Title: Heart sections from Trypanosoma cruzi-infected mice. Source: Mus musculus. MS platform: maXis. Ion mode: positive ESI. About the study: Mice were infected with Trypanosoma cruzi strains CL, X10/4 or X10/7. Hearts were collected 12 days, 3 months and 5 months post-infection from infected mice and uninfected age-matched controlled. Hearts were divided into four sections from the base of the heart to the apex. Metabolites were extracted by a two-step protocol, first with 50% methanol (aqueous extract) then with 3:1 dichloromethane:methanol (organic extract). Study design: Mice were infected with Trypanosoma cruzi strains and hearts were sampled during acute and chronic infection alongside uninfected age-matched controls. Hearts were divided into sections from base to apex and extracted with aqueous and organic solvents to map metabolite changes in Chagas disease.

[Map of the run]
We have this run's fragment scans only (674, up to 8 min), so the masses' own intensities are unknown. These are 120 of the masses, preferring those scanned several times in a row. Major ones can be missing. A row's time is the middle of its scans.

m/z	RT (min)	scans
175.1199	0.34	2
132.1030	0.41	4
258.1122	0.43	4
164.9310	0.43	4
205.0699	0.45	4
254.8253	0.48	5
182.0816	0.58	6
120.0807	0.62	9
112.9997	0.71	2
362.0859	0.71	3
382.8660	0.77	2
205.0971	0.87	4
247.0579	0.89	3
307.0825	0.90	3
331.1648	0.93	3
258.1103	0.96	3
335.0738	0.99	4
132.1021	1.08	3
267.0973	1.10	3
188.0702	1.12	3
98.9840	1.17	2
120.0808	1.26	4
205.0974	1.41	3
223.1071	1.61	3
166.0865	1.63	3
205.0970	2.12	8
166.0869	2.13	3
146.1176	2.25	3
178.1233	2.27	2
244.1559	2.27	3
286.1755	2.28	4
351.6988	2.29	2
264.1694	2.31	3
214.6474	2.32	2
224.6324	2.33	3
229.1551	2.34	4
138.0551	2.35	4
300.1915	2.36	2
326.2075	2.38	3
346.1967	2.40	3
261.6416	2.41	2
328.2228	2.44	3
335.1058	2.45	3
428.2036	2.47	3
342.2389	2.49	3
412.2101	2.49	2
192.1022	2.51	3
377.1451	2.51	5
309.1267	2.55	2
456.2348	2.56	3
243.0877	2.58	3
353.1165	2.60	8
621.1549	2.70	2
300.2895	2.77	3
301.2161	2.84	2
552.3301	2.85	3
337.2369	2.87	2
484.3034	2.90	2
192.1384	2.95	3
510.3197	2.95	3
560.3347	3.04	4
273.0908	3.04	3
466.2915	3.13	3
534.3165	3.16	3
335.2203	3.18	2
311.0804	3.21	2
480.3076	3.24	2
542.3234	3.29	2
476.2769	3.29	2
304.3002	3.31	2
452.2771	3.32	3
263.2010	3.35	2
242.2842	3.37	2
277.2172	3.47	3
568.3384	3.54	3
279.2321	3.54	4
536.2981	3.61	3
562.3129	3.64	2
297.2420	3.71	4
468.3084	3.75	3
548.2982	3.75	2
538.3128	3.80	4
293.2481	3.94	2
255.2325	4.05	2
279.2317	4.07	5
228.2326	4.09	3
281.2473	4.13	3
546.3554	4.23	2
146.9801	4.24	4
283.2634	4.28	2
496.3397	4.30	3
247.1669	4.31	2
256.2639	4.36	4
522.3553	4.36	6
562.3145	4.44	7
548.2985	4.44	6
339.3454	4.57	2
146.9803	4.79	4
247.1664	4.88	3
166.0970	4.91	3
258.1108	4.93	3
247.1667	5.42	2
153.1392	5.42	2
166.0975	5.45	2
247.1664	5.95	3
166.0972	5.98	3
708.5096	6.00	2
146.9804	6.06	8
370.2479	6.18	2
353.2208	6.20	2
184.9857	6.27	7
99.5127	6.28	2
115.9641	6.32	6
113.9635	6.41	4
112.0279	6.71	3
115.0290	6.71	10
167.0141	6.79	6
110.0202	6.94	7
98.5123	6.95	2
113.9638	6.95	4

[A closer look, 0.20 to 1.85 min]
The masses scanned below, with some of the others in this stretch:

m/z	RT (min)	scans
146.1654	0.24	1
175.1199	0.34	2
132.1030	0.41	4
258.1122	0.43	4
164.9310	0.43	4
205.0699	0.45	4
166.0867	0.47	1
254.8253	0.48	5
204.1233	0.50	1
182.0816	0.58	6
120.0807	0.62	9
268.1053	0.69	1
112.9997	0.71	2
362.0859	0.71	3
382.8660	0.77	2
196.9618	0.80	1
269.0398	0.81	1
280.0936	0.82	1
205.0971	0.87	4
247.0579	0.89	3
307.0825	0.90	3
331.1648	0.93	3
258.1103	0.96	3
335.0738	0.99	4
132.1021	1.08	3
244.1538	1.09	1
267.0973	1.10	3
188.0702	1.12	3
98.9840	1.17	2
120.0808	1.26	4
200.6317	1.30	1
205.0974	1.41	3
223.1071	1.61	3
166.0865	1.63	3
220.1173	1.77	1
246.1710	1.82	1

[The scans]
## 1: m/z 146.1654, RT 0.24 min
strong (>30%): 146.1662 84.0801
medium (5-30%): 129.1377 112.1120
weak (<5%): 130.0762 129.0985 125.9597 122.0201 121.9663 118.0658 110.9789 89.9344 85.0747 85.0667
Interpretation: Composition C7H20N3+; not identified further. Some main peaks are unassigned, so the spectrum may be mixed.

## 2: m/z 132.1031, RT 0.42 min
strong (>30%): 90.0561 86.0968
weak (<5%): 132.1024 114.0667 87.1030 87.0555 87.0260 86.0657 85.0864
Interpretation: Losses from the precursor: C3H6 to 90.0561, CH2O2 to 86.0968. Low-mass fragments fit 86.0968 C5H12N+. Commonly read as 86.0968 (leucine or isoleucine immonium), though other structures fit.

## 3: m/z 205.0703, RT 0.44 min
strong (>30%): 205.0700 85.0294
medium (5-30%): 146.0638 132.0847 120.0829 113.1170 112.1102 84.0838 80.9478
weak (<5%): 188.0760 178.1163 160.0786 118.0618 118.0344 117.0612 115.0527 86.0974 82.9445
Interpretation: Best ion formula, uncertain: C8H13O6+.

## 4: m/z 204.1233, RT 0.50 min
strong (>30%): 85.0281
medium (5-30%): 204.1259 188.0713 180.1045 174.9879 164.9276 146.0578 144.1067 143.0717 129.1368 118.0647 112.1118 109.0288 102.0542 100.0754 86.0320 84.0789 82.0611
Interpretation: Composition C9H18NO4+; not identified further. A better scan would help confirm this.
Peak assignments: 118.0647 C8H8N+; 112.1118 C7H14N+; 109.0288 C6H5O2+; 102.0542 C4H8NO2+; 100.0754 C5H10NO+; 85.0281 C4H5O2+

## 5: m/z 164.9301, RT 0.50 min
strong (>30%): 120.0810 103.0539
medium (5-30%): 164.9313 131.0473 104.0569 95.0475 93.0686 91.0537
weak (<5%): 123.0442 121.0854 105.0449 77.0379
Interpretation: Unknown.

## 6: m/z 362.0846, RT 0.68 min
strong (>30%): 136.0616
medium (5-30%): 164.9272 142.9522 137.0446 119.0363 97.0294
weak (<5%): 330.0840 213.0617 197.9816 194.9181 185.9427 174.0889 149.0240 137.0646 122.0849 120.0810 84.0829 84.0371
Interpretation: Ion C11H17N5O7P+, likely [M+H]+ of C11H16N5O7P; structure open.
Peak assignments: 142.9522 C4O4P+; 136.0616 C5H6N5+; 97.0294 C5H5O2+

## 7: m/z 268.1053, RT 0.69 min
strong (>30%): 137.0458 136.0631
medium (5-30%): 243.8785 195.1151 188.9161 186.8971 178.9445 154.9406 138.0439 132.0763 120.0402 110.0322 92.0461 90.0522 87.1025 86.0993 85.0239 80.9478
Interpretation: Ion C10H14N5O4+, likely [M+H]+ of C10H13N5O4; structure open. A better scan would help confirm this.
Chance of each structure for C10H13N5O4 [M+H]+: Adenosine, Nc1ncnc2c1ncn2C1OC(CO)C(O)C1O, p=14%; 2-(hydroxymethyl)-5-(2-imino-1H-purin-9-yl)oxolane-3,4-diol, N=c1nc2c(c[nH]1)ncn2C1OC(CO)C(O)C1O, p=3%; not listed, p=83%
Peak assignments: 137.0458 C5H5N4O+; 136.0631 C7H8N2O+•; 132.0763 C4H10N3O2+

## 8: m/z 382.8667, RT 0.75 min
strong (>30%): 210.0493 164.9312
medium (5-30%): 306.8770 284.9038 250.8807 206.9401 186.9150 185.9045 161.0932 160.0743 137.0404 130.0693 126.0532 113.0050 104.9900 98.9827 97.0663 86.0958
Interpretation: Low-mass fragments fit 86.0958 C5H12N+.

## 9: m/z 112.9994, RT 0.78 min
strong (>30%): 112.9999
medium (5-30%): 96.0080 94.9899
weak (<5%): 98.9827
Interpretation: Best ion formula, uncertain: CH6O4P+. A better scan would help confirm this.

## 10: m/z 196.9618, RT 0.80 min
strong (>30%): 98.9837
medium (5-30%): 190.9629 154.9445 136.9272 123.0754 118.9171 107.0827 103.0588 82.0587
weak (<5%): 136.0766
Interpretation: Reads as inorganic or metal-containing ion.

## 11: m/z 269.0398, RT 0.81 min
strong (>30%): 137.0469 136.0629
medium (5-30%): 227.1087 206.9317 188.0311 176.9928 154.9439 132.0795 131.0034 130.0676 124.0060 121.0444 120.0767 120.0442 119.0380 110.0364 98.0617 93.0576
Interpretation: Best ion formula, uncertain: C6H15NaO8P+. This ion alone may not settle the call. Some main peaks are unassigned, so the spectrum may be mixed.

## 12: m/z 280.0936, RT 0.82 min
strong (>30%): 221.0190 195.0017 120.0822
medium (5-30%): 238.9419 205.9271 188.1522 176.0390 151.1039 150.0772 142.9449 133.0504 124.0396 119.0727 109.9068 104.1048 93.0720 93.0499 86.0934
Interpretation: Losses from the precursor: C3H9N to 221.0190. Low-mass fragments fit 124.0396 C6H6NO2+.

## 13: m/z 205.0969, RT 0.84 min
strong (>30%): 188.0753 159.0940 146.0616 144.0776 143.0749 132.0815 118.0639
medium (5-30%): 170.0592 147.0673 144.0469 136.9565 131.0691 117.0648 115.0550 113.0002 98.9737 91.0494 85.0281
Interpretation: Composition C11H13N2O2+; not identified further. A better scan would help confirm this. Some main peaks are unassigned, so the spectrum may be mixed.

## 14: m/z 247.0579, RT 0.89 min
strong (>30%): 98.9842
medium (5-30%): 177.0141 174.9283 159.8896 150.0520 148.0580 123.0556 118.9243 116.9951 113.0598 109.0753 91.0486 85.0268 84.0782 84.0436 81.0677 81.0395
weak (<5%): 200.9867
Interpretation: Best ion formula, uncertain: C6H16O8P+.
Chance of each structure for C6H15O8P [M+H]+: glycero-3-phospho-(1'-glycerol), O=P(O)(OCC(O)CO)OCC(O)CO, p=29%; O=P(O)(OCC(O)CO)OC(CO)CO, p=4%; not listed, p=67%
Peak assignments: 113.0598 C6H9O2+; 98.9842 H4O4P+

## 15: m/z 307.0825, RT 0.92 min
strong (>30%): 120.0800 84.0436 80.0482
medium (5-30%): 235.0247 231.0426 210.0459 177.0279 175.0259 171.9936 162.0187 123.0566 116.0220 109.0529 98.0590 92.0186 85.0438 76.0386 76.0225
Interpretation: Low-mass fragments fit 120.0800 C8H10N+, 84.0436 C4H6NO+, 76.0386 C2H6NO2+. Commonly read as 120.0800 (phenylalanine immonium), 84.0436 (glutamate or glutamine fragment), though other structures fit.

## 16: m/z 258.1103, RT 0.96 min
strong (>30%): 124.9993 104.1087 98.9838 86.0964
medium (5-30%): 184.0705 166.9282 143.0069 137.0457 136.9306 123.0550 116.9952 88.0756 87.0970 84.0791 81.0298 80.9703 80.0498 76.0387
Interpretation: Composition C8H21NO6P+; not identified further. A better scan would help confirm this.
Peak assignments: 124.9993 C2H6O4P+; 98.9838 H4O4P+; 88.0756 C4H10NO+; 86.0964 C5H12N+; 80.0498 C5H6N+; 76.0387 C2H6NO2+

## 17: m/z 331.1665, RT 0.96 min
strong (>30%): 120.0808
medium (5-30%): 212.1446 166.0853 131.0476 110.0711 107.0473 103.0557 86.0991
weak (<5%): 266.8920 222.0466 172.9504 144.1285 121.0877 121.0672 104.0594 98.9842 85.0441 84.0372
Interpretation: Ion C18H23N2O4+, likely [M+H]+ of C18H22N2O4; structure open. Likely class: Carboxylic acids and derivatives.
Peak assignments: 212.1446 C15H18N+; 166.0853 C9H12NO2+; 120.0808 C8H10N+

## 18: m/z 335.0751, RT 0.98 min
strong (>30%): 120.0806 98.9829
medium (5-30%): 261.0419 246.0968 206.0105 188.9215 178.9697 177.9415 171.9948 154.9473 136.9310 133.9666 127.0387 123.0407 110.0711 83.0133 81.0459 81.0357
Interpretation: Low-mass fragments fit 120.0806 C8H10N+, 83.0133 C4H3O2+. Commonly read as 120.0806 (phenylalanine immonium), though other structures fit.

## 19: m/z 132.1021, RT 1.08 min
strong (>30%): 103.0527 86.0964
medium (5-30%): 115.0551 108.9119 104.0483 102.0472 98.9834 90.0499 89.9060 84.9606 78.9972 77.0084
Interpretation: Composition C6H14NO2+; not identified further. A better scan would help confirm this.

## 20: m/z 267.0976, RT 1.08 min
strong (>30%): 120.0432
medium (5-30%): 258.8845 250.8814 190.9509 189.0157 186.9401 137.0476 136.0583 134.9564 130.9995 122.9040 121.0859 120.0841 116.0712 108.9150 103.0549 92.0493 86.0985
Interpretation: Ion C12H15N2O5+, likely [M+H]+ of C12H14N2O5; structure open.

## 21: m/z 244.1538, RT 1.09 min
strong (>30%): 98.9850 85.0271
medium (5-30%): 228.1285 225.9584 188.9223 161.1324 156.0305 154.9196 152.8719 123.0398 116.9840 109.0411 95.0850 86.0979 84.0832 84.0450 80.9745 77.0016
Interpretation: Best ion formula, uncertain: C12H22NO4+. Some main peaks are unassigned, so the spectrum may be mixed.

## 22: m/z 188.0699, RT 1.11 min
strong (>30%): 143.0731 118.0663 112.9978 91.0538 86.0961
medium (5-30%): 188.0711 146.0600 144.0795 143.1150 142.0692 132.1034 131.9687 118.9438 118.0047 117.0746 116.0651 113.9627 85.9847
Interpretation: Composition C11H10NO2+; not identified further.

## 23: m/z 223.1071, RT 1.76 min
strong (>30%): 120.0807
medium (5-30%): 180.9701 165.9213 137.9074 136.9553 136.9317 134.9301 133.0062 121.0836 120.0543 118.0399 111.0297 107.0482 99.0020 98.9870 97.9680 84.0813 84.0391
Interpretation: Ion C11H15N2O3+, likely [M+H]+ of C11H14N2O3; structure open. Some main peaks are unassigned, so the spectrum may be mixed.

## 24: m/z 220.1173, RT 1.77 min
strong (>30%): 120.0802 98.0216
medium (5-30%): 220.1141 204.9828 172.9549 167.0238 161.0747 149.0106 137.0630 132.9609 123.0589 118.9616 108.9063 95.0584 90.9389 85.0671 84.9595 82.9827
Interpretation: Best ion formula, uncertain: C9H18NO5+. A better scan would help confirm this. Some main peaks are unassigned, so the spectrum may be mixed.

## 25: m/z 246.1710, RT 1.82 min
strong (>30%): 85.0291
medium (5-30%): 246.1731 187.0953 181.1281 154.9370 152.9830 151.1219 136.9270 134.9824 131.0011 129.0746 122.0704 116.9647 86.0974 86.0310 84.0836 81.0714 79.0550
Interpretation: Best ion formula, uncertain: C12H24NO4+.

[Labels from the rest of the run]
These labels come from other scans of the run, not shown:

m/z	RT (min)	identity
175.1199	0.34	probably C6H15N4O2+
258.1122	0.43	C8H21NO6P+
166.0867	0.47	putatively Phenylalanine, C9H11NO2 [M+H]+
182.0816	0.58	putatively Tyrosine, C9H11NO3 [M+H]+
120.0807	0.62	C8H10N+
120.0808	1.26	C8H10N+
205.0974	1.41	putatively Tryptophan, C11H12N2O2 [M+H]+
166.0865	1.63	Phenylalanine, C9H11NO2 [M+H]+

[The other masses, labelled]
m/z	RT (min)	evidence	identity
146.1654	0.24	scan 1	probably C7H20N3+ (the spectrum may be mixed)
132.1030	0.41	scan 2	unknown
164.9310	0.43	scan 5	unknown
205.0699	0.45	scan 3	tentatively C8H13O6+
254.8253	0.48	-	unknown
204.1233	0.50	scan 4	probably C9H18NO4+
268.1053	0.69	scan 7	probably C10H13N5O4 [M+H]+
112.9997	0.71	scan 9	tentatively CH6O4P+
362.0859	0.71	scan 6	probably C11H16N5O7P [M+H]+
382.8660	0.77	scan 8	unknown
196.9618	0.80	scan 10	probably an inorganic or metal-containing ion
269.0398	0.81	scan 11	tentatively C6H15NaO8P+ (the spectrum may be mixed)
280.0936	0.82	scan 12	unknown
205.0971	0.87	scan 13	probably C11H13N2O2+ (the spectrum may be mixed)
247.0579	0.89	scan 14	tentatively C6H16O8P+
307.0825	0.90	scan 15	unknown
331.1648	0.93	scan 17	probably C18H22N2O4 [M+H]+
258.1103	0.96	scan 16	probably C8H21NO6P+
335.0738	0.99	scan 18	unknown
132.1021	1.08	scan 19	probably C6H14NO2+
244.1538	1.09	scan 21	tentatively C12H22NO4+ (the spectrum may be mixed)
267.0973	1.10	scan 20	probably C12H14N2O5 [M+H]+
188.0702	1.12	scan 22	probably C11H10NO2+
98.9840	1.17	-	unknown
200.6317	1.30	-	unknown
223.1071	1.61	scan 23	probably C11H14N2O3 [M+H]+ (the spectrum may be mixed)
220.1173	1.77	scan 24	tentatively C9H18NO5+ (the spectrum may be mixed)
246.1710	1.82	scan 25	tentatively C12H24NO4+